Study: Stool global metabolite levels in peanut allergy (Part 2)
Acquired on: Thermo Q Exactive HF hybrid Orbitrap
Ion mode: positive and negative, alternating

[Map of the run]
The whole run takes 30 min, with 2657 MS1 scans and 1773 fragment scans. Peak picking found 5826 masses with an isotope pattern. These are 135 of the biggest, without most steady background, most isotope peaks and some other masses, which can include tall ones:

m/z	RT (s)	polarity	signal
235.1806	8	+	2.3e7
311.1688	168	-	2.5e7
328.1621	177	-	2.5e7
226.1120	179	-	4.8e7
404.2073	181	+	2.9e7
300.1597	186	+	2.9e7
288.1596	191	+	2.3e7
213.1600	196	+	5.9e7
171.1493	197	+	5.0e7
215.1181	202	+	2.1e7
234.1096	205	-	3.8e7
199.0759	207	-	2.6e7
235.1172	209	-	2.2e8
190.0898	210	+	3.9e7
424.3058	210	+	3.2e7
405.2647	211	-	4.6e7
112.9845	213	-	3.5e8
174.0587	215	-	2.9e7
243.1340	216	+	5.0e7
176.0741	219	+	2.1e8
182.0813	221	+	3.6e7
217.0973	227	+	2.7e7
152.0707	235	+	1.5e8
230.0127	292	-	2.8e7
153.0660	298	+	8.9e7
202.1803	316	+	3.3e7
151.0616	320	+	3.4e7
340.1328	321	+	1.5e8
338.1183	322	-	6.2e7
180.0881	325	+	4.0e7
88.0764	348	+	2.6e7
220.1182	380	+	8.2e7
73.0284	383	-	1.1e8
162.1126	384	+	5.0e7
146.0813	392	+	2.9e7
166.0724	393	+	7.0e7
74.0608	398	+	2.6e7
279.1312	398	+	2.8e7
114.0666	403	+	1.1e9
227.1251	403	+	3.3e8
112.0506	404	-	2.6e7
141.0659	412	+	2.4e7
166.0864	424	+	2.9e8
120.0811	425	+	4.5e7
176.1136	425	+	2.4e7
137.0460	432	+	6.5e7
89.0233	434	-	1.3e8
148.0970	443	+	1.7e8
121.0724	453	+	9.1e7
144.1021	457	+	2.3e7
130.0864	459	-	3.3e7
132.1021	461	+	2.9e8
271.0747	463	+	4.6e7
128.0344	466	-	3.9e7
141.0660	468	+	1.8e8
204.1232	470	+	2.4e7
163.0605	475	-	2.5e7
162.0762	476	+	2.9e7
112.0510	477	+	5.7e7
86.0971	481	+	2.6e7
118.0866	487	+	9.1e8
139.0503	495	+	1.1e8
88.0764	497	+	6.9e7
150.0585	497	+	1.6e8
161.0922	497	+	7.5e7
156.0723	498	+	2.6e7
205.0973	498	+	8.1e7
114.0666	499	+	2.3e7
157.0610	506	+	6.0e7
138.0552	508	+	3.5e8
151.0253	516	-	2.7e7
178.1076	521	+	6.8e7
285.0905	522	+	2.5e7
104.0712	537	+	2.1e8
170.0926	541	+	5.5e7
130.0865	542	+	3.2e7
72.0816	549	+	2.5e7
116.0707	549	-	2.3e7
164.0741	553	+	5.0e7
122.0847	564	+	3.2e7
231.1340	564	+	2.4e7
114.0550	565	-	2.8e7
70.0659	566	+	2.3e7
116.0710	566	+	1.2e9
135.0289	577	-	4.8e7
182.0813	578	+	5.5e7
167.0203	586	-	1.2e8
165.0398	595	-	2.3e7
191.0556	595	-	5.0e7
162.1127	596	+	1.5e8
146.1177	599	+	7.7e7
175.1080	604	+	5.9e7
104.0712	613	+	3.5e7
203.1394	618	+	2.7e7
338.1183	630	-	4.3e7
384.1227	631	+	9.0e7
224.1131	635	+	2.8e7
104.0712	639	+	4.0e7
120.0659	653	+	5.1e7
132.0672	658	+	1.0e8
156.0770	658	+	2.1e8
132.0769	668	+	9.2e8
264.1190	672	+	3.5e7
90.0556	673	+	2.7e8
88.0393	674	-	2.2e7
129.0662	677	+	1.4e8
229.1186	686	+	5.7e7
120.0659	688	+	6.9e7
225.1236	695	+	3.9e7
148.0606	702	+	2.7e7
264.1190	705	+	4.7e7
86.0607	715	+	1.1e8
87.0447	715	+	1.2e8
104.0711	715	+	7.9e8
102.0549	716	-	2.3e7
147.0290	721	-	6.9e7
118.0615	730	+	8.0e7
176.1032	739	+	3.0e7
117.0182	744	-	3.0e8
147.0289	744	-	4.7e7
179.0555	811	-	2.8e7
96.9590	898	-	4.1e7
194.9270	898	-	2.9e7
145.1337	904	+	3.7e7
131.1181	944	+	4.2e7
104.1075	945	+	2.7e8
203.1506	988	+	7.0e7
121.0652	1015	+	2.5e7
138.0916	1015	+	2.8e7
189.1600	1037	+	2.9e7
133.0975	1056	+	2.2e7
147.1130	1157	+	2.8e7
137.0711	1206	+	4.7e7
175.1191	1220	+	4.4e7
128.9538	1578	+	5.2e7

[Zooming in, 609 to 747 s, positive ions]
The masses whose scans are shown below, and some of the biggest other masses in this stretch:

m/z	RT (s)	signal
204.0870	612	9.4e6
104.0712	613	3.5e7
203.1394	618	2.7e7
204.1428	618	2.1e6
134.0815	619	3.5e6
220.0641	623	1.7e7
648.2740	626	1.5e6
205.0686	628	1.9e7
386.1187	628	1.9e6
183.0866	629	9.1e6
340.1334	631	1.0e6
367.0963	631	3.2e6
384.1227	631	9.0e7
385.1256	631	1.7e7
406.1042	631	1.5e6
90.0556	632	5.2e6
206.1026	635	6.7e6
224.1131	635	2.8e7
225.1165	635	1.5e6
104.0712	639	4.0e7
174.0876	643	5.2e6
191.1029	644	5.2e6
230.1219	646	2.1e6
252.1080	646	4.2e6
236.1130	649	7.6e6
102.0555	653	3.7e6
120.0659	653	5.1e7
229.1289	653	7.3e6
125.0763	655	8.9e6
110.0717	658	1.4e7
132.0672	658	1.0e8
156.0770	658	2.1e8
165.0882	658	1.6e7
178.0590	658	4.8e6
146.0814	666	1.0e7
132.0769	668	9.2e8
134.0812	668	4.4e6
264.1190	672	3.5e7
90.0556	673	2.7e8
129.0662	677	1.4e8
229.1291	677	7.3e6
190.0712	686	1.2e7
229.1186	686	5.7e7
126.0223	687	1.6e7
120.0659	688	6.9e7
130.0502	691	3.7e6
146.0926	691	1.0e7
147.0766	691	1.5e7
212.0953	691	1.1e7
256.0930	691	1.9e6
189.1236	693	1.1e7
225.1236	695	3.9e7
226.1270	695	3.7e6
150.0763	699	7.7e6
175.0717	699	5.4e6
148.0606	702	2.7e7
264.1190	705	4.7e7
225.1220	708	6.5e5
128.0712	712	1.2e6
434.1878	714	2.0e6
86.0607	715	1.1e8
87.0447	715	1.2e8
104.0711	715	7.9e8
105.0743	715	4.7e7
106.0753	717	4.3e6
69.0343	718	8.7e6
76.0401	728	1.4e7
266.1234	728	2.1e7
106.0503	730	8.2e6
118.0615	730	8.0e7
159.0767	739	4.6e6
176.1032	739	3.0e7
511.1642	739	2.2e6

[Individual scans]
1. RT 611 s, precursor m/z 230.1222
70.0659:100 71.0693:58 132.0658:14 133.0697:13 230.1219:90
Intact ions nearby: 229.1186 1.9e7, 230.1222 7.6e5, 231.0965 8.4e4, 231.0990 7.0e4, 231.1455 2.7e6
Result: Best ion formula, uncertain: C10H17N2O4+. The selected precursor is its M+1 isotope peak. (p = 0.79)

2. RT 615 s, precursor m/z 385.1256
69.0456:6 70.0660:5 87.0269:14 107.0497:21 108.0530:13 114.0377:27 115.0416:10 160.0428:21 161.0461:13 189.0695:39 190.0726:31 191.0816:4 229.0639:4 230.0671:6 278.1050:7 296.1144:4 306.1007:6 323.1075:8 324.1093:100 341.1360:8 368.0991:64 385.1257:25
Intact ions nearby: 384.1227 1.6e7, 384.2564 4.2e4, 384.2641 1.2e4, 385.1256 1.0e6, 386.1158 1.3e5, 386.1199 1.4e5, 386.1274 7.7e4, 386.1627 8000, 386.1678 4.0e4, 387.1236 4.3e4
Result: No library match. Formula candidates: C17H25N2O4S2+ 0.48. Losses from the precursor: NH3 to 368.0991. Fragments with one fitting formula: 69.0456 C3H5N2+.

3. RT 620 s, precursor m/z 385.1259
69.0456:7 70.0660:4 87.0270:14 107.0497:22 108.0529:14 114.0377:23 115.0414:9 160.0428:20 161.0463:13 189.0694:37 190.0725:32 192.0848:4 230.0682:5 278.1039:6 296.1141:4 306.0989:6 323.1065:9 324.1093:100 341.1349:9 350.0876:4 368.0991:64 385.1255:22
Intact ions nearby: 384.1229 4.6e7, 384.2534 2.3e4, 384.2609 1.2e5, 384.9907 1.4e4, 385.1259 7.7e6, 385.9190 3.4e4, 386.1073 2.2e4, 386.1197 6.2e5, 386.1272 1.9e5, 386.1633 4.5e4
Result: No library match. Formula candidates: C17H25N2O4S2+ 0.36. Losses from the precursor: NH3 to 368.0991. Fragments with one fitting formula: 69.0456 C3H5N2+.

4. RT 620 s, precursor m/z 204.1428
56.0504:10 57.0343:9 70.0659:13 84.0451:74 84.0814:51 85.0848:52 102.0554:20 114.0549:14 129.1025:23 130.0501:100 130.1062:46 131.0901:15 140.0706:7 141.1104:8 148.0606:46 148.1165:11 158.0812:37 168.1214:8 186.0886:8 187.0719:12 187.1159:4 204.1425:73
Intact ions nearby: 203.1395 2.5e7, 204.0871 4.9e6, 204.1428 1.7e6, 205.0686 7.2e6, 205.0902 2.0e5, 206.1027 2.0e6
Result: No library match. No formula scored well. Fragments with one fitting formula: 84.0814 C5H10N+, 70.0659 C4H8N+, 57.0343 C3H5O+, 56.0504 C3H6N+. The spectrum may be mixed.

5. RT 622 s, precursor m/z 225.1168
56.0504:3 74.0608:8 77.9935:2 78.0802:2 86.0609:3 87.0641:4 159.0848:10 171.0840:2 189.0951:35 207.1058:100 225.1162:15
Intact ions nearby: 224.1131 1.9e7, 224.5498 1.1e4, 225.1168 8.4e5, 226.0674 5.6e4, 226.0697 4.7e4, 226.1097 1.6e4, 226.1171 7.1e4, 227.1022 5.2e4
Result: Best ion formula, uncertain: C8H18NO6+. The selected precursor is its M+1 isotope peak.

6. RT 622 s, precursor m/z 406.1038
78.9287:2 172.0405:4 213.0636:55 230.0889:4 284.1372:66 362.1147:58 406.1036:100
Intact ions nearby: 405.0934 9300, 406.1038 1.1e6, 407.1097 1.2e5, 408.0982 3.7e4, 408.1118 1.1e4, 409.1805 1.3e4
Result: Best ion formula, uncertain: C16H21N3NaO6S+. (p = 0.57). Likely class: Carboxylic acids and derivatives.
Peaks:
213.0636 C10H10N2NaO2+ (C6H11NO4S lost)
230.0889 C10H13N3NaO2+ (C6H8O4S lost)
284.1372 C14H19N3NaO2+ (C2H2O4S lost)
362.1147 C15H21N3NaO4S+ (CO2 lost)
406.1036 C16H21N3NaO6S+ (precursor)
Chance of each structure for C16H21N3O6S [M+Na]+:
amoxicilloic acid, CC1(C)SC(C(NC(=O)C(N)c2ccc(O)cc2)C(=O)O)NC1C(=O)O: 0.45
none of these: 0.55

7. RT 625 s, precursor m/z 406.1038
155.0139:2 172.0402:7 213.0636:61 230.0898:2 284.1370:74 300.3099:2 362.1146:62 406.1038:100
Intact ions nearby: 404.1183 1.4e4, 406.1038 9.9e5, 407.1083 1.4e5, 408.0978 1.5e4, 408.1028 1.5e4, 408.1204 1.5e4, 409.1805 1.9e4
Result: Best ion formula, uncertain: C16H21N3NaO6S+. (p = 0.57). Likely class: Carboxylic acids and derivatives.
Peaks:
213.0636 C10H10N2NaO2+ (C6H11NO4S lost)
284.1370 C14H19N3NaO2+ (C2H2O4S lost)
362.1146 C15H21N3NaO4S+ (CO2 lost)
406.1038 C16H21N3NaO6S+ (precursor)
Chance of each structure for C16H21N3O6S [M+Na]+:
amoxicilloic acid, CC1(C)SC(C(NC(=O)C(N)c2ccc(O)cc2)C(=O)O)NC1C(=O)O: 0.45
none of these: 0.55

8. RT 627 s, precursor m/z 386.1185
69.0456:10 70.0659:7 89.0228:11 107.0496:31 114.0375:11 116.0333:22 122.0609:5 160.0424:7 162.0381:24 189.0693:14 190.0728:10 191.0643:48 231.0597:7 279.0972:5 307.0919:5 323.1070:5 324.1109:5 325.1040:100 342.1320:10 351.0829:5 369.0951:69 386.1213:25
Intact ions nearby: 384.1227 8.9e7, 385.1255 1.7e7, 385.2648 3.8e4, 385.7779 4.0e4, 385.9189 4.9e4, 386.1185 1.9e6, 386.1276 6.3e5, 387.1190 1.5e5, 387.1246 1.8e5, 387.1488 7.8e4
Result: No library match. Formula candidates: C16H24N3O4S2+ 0.24. Fragments with one fitting formula: 116.0333 C4H6NO3+, 89.0228 C3H5O3+, 70.0659 C4H8N+, 69.0456 C3H5N2+.

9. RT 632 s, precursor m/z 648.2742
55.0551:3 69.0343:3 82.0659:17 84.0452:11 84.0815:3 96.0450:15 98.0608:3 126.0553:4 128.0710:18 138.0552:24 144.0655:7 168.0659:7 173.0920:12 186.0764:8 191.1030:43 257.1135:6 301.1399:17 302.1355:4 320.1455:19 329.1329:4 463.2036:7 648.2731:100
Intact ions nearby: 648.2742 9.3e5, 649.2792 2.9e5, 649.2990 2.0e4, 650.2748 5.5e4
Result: Likely formula C26H41N5O14 ([M+H]+, ion C26H42N5O14+). (p = 0.78).
Peaks:
55.0551 C4H7+
69.0343 C4H5O+
82.0659 C5H8N+
84.0452 C4H6NO+
84.0815 C5H10N+
96.0450 C5H6NO+
98.0608 C5H8NO+
126.0553 C6H8NO2+
128.0710 C6H10NO2+
138.0552 C7H8NO2+
144.0655 C6H10NO3+
168.0659 C8H10NO3+
173.0920 C7H13N2O3+
186.0764 C8H12NO4+
191.1030 C7H15N2O4+
257.1135 C11H17N2O5+
301.1399 C13H21N2O6+
302.1355 C12H20N3O6+
648.2731 C26H42N5O14+ (precursor)
Chance of each structure:
CC(=O)NC1C2OCC(O2)C(O)C1OC(C)C(=O)NC(C)C(=O)NC(CCC(=O)NC(CCCC(N)C(=O)O)C(=O)O)C(=O)O as [M+H]+: 0.21
CC(=O)NC1C(O)OC(CO)C(O)C1OC(C)C(=O)NC(C)C(=O)NC(CCC(=O)NC(CCCC(N)C(=O)O)C(=O)O)C(=O)O as [M+H-H2O]+: 0.13
none of these: 0.66

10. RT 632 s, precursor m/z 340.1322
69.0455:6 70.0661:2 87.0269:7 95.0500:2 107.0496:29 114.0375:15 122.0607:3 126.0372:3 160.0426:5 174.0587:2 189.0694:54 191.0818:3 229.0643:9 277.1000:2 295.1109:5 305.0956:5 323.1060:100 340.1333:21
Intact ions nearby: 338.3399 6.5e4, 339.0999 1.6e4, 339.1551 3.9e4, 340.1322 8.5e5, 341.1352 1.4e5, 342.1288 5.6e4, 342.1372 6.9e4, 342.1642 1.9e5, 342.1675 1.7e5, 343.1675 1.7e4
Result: [M+H]+ of C15H21N3O4S; a weak lead is CC1(C)SC(CNC(=O)C(N)c2ccc(O)cc2)NC1C(=O)O or something close to it. (p = 0.52). Likely class: Carboxylic acids and derivatives.
Peaks:
69.0455 C3H5N2+
87.0269 C4H7S+
107.0496 C7H7O+
114.0375 C5H8NS+
160.0426 C6H10NO2S+ (C9H12N2O2 lost)
189.0694 C7H13N2O2S+ (C8H9NO2 lost)
229.0643 C9H13N2O3S+ (C6H9NO lost)
295.1109 C14H19N2O3S+ (CH3NO lost)
305.0956 C15H17N2O3S+ (H2O + NH3 lost)
323.1060 C15H19N2O4S+ (NH3 lost)
340.1333 C15H22N3O4S+ (precursor)
Chance of each structure for C15H21N3O4S [M+H]+:
CC1(C)SC(CNC(=O)C(N)c2ccc(O)cc2)NC1C(=O)O: 0.39
none of these: 0.61

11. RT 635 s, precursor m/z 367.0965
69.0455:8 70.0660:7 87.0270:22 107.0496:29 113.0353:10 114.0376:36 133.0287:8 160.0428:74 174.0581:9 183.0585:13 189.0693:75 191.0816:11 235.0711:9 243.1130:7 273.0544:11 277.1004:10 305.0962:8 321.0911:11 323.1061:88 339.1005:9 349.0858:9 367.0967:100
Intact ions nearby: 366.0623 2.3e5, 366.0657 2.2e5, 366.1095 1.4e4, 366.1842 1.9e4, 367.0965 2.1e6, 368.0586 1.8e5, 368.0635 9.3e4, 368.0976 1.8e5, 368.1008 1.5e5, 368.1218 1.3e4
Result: Likely formula C16H18N2O6S ([M+H]+, ion C16H19N2O6S+). (p = 0.93).
Peaks:
69.0455 C3H5N2+
70.0660 C4H8N+
87.0270 C4H7S+
107.0496 C7H7O+
113.0353 C4H5N2O2+
114.0376 C5H8NS+
133.0287 C8H5O2+
160.0428 C6H10NO2S+
174.0581 C7H12NO2S+ (C9H7NO4 lost)
183.0585 C8H11N2OS+ (C8H8O5 lost)
191.0816 C10H11N2O2+ (C6H8O4S lost)
235.0711 C11H11N2O4+ (C5H8O2S lost)
243.1130 C14H15N2O2+ (C2H4O4S lost)
273.0544 C10H13N2O5S+ (C6H6O lost)
277.1004 C14H17N2O2S+ (C2H2O4 lost)
305.0962 C15H17N2O3S+ (CH2O3 lost)
321.0911 C15H17N2O4S+ (CH2O2 lost)
323.1061 C15H19N2O4S+ (CO2 lost)
339.1005 C15H19N2O5S+ (CO lost)
349.0858 C16H17N2O5S+ (H2O lost)
367.0967 C16H19N2O6S+ (precursor)

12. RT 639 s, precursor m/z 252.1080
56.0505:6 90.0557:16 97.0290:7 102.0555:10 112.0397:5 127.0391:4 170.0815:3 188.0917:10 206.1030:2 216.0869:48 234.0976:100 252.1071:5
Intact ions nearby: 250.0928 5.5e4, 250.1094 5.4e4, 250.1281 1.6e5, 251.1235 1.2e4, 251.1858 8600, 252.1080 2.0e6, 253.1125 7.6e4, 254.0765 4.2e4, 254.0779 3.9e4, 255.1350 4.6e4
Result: Likely formula C9H17NO7 ([M+H]+, ion C9H18NO7+). (p = 0.99). Likely class: Carboxylic acids and derivatives.
Peaks:
56.0505 C3H6N+ (C6H12O7 lost)
90.0557 C3H8NO2+ (C6H10O5 lost)
97.0290 C5H5O2+
102.0555 C4H8NO2+ (C5H10O5 lost)
112.0397 C5H6NO2+
188.0917 C8H14NO4+ (CH2O2 + H2O lost)
216.0869 C9H14NO5+ (2 H2O lost)
234.0976 C9H16NO6+ (H2O lost)
252.1071 C9H18NO7+ (precursor)
Chance of each structure for C9H17NO7 [M+H]+:
N-(1-Deoxy-1-fructosyl)alanine, CC(NCC1(O)OC(CO)C(O)C1O)C(=O)O: 0.21
N-(1-deoxy-fructopyranos-1-yl)-alanine betaine, CC(NCC1(O)OCC(O)C(O)C1O)C(=O)O: 0.16
CC(NC(C=O)C(O)C(O)C(O)CO)C(=O)O: 0.14
CC(NCC(=O)C(O)C(O)C(O)CO)C(=O)O: 0.04
none of these: 0.45

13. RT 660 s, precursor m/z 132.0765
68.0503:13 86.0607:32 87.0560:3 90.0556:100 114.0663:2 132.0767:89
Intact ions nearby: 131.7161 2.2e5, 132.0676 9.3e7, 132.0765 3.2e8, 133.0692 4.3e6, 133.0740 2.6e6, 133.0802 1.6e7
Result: [M+H]+, C4H9N3O2, CN(CC(=O)O)C(=N)N, Creatine [level 2]. Class: Carboxylic acids and derivatives.
Peaks:
87.0560 C3H7N2O+ (CH3NO lost)
90.0556 C3H8NO2+ (CH2N2 lost)
114.0663 C4H8N3O+ (H2O lost)
132.0767 C4H10N3O2+ (precursor)

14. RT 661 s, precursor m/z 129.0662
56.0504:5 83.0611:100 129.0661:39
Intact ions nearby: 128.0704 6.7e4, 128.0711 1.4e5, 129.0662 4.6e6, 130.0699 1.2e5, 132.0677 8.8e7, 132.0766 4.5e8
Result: Likely formula C5H8N2O2 ([M+H]+, ion C5H9N2O2+). (p = 0.80). Likely class: Carboxylic acids and derivatives.
Peaks:
56.0504 C3H6N+ (C2H3NO2 lost)
83.0611 C4H7N2+ (CH2O2 lost)
129.0661 C5H9N2O2+ (precursor)

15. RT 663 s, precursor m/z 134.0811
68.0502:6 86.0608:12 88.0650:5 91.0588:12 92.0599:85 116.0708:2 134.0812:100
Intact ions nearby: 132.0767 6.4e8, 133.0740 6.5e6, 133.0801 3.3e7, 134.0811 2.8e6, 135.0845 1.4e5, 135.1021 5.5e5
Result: Composition C5H12NO3+; not identified further. This scan alone may not settle the call.

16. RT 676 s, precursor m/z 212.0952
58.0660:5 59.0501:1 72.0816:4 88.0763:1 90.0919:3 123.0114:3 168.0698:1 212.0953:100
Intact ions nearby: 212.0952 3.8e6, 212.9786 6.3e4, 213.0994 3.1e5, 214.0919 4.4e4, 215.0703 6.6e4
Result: Composition C7H18NO4S+; not identified further. (p = 1.00). Likely class: Organic sulfonic acids and derivatives.
Peaks:
58.0660 C3H8N+ (C4H10O4S lost)
59.0501 C3H7O+ (C4H11NO3S lost)
72.0816 C4H10N+ (C3H8O4S lost)
88.0763 C4H10NO+ (C3H8O3S lost)
90.0919 C4H12NO+ (C3H6O3S lost)
123.0114 C3H7O3S+ (C4H11NO lost)
168.0698 C5H14NO3S+ (C2H4O lost)
212.0953 C7H18NO4S+ (precursor)

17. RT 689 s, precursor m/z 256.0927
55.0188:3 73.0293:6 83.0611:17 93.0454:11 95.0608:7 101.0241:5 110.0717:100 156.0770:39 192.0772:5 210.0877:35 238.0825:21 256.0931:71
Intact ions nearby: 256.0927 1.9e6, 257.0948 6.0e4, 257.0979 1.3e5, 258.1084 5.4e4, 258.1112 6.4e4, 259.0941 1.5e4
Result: Level 3: related to the [M+H]+ ion of N-Acetylhistidine, CC(=O)NC(Cc1cnc[nH]1)C(=O)O, with +C2H2O2 (+58.0055 Da). 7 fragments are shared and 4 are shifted. So [M+H]+ of C10H13N3O5.
Peaks:
83.0611 C4H7N2+ (C6H7NO5 lost)
93.0454 C5H5N2+ (C5H9NO5 lost)
95.0608 C5H7N2+ (C5H7NO5 lost)
101.0241 C4H5O3+ (C6H9N3O2 lost)
110.0717 C5H8N3+ (C5H6O5 lost)
156.0770 C6H10N3O2+ (C4H4O3 lost)
192.0772 C9H10N3O2+ (CH2O2 + H2O lost)
210.0877 C9H12N3O3+ (CH2O2 lost)
238.0825 C10H12N3O4+ (H2O lost)
256.0931 C10H14N3O5+ (precursor)

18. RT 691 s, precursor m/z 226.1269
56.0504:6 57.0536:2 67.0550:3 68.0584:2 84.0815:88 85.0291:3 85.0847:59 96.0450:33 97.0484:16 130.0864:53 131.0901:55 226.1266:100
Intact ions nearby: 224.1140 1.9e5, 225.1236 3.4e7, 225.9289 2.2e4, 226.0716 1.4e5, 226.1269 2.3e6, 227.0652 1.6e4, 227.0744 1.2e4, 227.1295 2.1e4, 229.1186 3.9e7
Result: Likely formula C11H16N2O3 ([M+H]+, ion C11H17N2O3+). (p = 0.78) Likely class: Carboxylic acids and derivatives. The selected precursor is its M+1 isotope peak.

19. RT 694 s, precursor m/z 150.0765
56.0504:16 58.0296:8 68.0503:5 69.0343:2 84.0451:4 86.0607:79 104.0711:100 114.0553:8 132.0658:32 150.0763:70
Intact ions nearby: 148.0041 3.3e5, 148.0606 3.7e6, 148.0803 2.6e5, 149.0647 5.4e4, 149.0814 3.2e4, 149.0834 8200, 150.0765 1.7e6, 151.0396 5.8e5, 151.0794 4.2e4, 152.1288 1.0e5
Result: Likely formula C5H11NO4 ([M+H]+, ion C5H12NO4+). (p = 0.94). Likely class: Carboxylic acids and derivatives.
Peaks:
56.0504 C3H6N+ (C2H6O4 lost)
58.0296 C2H4NO+ (C3H8O3 lost)
68.0503 C4H6N+
84.0451 C4H6NO+
86.0607 C4H8NO+ (CH2O2 + H2O lost)
104.0711 C4H10NO2+ (CH2O2 lost)
114.0553 C5H8NO2+ (2 H2O lost)
132.0658 C5H10NO3+ (H2O lost)
150.0763 C5H12NO4+ (precursor)
Chance of each structure for C5H11NO4 [M+H]+:
NC(CC(O)CO)C(=O)O: 0.37
2-amino-4,4-dihydroxy-3-methylbutanoic acid, CC(C(O)O)C(N)C(=O)O: 0.06
none of these: 0.57

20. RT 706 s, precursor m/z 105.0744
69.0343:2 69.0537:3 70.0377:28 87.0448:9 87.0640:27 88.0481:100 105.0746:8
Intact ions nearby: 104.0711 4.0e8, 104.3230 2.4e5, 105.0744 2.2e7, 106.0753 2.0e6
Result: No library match. No formula scored well. Losses from the precursor: NH3 to 88.0481, H2O to 87.0640, H2O + NH3 to 70.0377.

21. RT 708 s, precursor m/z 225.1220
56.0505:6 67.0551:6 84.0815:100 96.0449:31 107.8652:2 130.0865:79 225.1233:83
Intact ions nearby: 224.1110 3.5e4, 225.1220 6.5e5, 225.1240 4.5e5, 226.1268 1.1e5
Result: Likely formula C11H16N2O3 ([M+H]+, ion C11H17N2O3+). (p = 0.81). Likely class: Carboxylic acids and derivatives.
Peaks:
56.0505 C3H6N+ (C8H11NO3 lost)
67.0551 C5H7+ (C6H10N2O3 lost)
84.0815 C5H10N+ (C6H7NO3 lost)
96.0449 C5H6NO+ (C6H11NO2 lost)
130.0865 C6H12NO2+ (C5H5NO lost)
225.1233 C11H17N2O3+ (precursor)

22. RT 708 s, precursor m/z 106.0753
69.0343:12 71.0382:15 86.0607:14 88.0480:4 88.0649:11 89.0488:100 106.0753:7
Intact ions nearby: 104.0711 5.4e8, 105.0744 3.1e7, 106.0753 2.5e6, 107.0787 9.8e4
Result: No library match. No formula scored well. Losses from the precursor: NH3 to 89.0488, H2O to 88.0649, H2O + NH3 to 71.0382.

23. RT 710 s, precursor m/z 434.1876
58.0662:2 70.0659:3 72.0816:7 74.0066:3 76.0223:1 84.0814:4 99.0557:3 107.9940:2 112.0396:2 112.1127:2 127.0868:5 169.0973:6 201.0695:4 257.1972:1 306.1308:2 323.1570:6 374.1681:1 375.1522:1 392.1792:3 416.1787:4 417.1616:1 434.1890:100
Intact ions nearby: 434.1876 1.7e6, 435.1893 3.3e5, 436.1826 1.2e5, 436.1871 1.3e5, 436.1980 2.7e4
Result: Likely formula C17H31N5O4S2 ([M+H]+, ion C17H32N5O4S2+). (p = 0.84). Likely class: Carboxylic acids and derivatives.
Peaks:
58.0662 C3H8N+
70.0659 C4H8N+
72.0816 C4H10N+
74.0066 C2H4NS+
76.0223 C2H6NS+
84.0814 C5H10N+
99.0557 C4H7N2O+
107.9940 C2H6NS2+
112.0396 C5H6NO2+
112.1127 C7H14N+
127.0868 C6H11N2O+
169.0973 C8H13N2O2+
257.1972 C12H25N4O2+ (C5H7NO2S2 lost)
306.1308 C12H24N3O2S2+ (C5H8N2O2 lost)
323.1570 C12H27N4O2S2+ (C5H5NO2 lost)
374.1681 C15H28N5O2S2+ (C2H4O2 lost)
375.1522 C15H27N4O3S2+ (C2H5NO lost)
392.1792 C15H30N5O3S2+ (C2H2O lost)
416.1787 C17H30N5O3S2+ (H2O lost)
417.1616 C17H29N4O4S2+ (NH3 lost)
434.1890 C17H32N5O4S2+ (precursor)

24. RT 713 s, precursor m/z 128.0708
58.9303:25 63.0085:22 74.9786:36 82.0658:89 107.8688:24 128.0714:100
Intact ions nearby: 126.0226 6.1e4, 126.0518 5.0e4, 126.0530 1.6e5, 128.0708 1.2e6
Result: Likely formula C6H9NO2 ([M+H]+, ion C6H10NO2+).

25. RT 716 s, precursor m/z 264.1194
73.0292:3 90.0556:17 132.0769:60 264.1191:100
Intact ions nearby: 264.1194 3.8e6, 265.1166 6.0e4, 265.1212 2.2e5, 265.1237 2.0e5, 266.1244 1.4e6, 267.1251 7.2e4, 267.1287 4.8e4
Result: Likely formula C9H17N3O6 ([M+H]+, ion C9H18N3O6+). (p = 0.93). Likely class: Carboxylic acids and derivatives.
Peaks:
73.0292 C3H5O2+ (C6H13N3O4 lost)
90.0556 C3H8NO2+ (C6H10N2O4 lost)
132.0769 C4H10N3O2+ (C5H8O4 lost)
264.1191 C9H18N3O6+ (precursor)
Chance of each structure for C9H17N3O6 [M+H]+:
Creatine riboside, CN(CC(=O)O)C(N)=NC1OC(CO)C(O)C1O: 0.35
CN(CC(=O)OC1OCC(O)C(O)C1O)C(=N)N (in silico): 0.03
none of these: 0.62

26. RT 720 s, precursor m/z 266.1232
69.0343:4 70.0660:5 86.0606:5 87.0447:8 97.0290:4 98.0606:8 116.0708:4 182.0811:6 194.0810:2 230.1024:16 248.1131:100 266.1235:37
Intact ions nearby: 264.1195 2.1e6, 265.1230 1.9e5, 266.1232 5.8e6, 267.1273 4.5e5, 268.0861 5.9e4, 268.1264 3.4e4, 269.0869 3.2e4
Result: Level 3: related to the [M+H]+ ion of a known compound, O=CC(NCC(O)CO)C(O)C(O)C(O)CO, with +C (+12.0000 Da). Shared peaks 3, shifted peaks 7. So [M+H]+ of C10H19NO7. The scaffold is a hypothesis.
Peaks:
86.0606 C4H8NO+ (C6H12O6 lost)
97.0290 C5H5O2+
98.0606 C5H8NO+ (C5H12O6 lost)
116.0708 C5H10NO2+ (C5H10O5 lost)
182.0811 C9H12NO3+
194.0810 C10H12NO3+
230.1024 C10H16NO5+ (2 H2O lost)
248.1131 C10H18NO6+ (H2O lost)
266.1235 C10H20NO7+ (precursor)

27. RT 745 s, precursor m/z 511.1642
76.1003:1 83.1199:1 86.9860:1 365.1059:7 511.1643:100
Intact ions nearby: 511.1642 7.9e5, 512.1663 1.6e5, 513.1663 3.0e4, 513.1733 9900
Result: Composition C18H32NaO15+; not identified further. (p = 0.92). Likely class: Organooxygen compounds.
Peaks:
365.1059 C12H22NaO11+ (C6H10O4 lost)
511.1643 C18H32NaO15+ (precursor)
Chance of each structure for C18H32O15 [M+Na]+:
Glycan 3-Fucosyllactose, CC1OC(OC2C(O)C(O)OC(CO)C2OC2OC(CO)C(O)C(O)C2O)C(O)C(O)C1O: 0.06
CC1OC(OC2C(CO)OC(OCC3OC(O)C(O)C(O)C3O)C(O)C2O)C(O)C(O)C1O: 0.05
CC1OC(OC2C(O)C(CO)OC(O)C2OC2OC(CO)C(O)C(O)C2O)C(O)C(O)C1O: 0.04
Glycan B-Trisaccharide, CC1OC(OC2C(O)OC(CO)C(O)C2OC2OC(CO)C(O)C(O)C2O)C(O)C(O)C1O: 0.04
beta-Fucp-(1->4)-[beta-Glcp-(1->3)]-Galp, CC1OC(OC2C(CO)OC(O)C(O)C2OC2OC(CO)C(O)C(O)C2O)C(O)C(O)C1O: 0.03
none of these: 0.78

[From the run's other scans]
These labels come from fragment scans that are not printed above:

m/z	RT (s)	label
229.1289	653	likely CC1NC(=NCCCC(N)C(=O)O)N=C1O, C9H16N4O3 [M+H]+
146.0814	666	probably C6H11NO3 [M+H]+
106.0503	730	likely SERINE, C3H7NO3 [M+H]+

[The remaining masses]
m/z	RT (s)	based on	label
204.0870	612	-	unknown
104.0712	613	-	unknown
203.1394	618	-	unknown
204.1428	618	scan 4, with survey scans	probably an isotope peak of 203.1394
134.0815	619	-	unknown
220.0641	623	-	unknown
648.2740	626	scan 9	probably C26H41N5O14 [M+H]+
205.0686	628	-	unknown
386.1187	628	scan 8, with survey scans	probably an isotope peak of 384.1227
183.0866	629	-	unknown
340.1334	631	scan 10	tentatively CC1(C)SC(CNC(=O)C(N)c2ccc(O)cc2)NC1C(=O)O or an isomer, C15H21N3O4S [M+H]+
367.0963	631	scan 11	probably C16H18N2O6S [M+H]+
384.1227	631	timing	probably [M+NH4]+ of the molecule that gives 367.0963 (C16H18N2O6S)
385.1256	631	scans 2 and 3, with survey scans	probably an isotope peak of 384.1227
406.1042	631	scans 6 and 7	tentatively C16H21N3NaO6S+
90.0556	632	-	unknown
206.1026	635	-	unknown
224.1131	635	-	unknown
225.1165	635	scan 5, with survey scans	probably an isotope peak of 224.1131
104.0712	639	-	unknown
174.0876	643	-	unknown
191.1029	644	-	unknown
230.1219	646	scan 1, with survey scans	probably an isotope peak of 229.1186
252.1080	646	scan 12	probably C9H17NO7 [M+H]+
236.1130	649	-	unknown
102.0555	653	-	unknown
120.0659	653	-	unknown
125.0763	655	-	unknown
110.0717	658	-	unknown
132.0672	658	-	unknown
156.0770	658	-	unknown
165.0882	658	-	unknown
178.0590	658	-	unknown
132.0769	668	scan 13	putatively Creatine, C4H9N3O2 [M+H]+
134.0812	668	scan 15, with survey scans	probably an isotope peak of 132.0769, and not the ion that its scan alone suggests
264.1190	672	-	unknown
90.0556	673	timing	probably an in-source fragment of the molecule that gives 132.0769 (putatively Creatine)
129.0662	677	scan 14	probably C5H8N2O2 [M+H]+
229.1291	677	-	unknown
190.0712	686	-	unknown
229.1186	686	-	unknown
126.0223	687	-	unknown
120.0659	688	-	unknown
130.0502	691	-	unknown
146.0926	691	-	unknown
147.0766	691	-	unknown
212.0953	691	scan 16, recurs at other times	C7H18NO4S+ (perhaps background, or a peak's tail)
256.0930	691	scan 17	probably C10H13N3O5 [M+H]+
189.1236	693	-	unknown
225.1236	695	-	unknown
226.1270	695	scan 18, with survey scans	probably an isotope peak of 225.1236
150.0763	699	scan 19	probably C5H11NO4 [M+H]+
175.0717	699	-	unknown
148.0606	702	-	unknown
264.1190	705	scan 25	probably C9H17N3O6 [M+H]+
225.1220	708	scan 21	probably C11H16N2O3 [M+H]+
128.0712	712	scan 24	probably C6H9NO2 [M+H]+
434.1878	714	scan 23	probably C17H31N5O4S2 [M+H]+
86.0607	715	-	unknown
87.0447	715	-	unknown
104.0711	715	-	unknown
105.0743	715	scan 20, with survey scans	probably an isotope peak of 104.0711
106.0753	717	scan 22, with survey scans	probably an isotope peak of 104.0711
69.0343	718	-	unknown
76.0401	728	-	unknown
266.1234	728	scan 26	probably C10H19NO7 [M+H]+
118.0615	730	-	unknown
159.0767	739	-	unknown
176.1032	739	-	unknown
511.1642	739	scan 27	C18H32NaO15+

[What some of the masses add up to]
- At 631 s, 2 masses probably come from one molecule, C16H18N2O6S: 367.0963 [M+H]+ and 384.1227 [M+NH4]+.
- At 668 s, 2 masses probably come from one molecule, putatively Creatine (C4H9N3O2): 132.0769 [M+H]+ and 90.0556 fragment.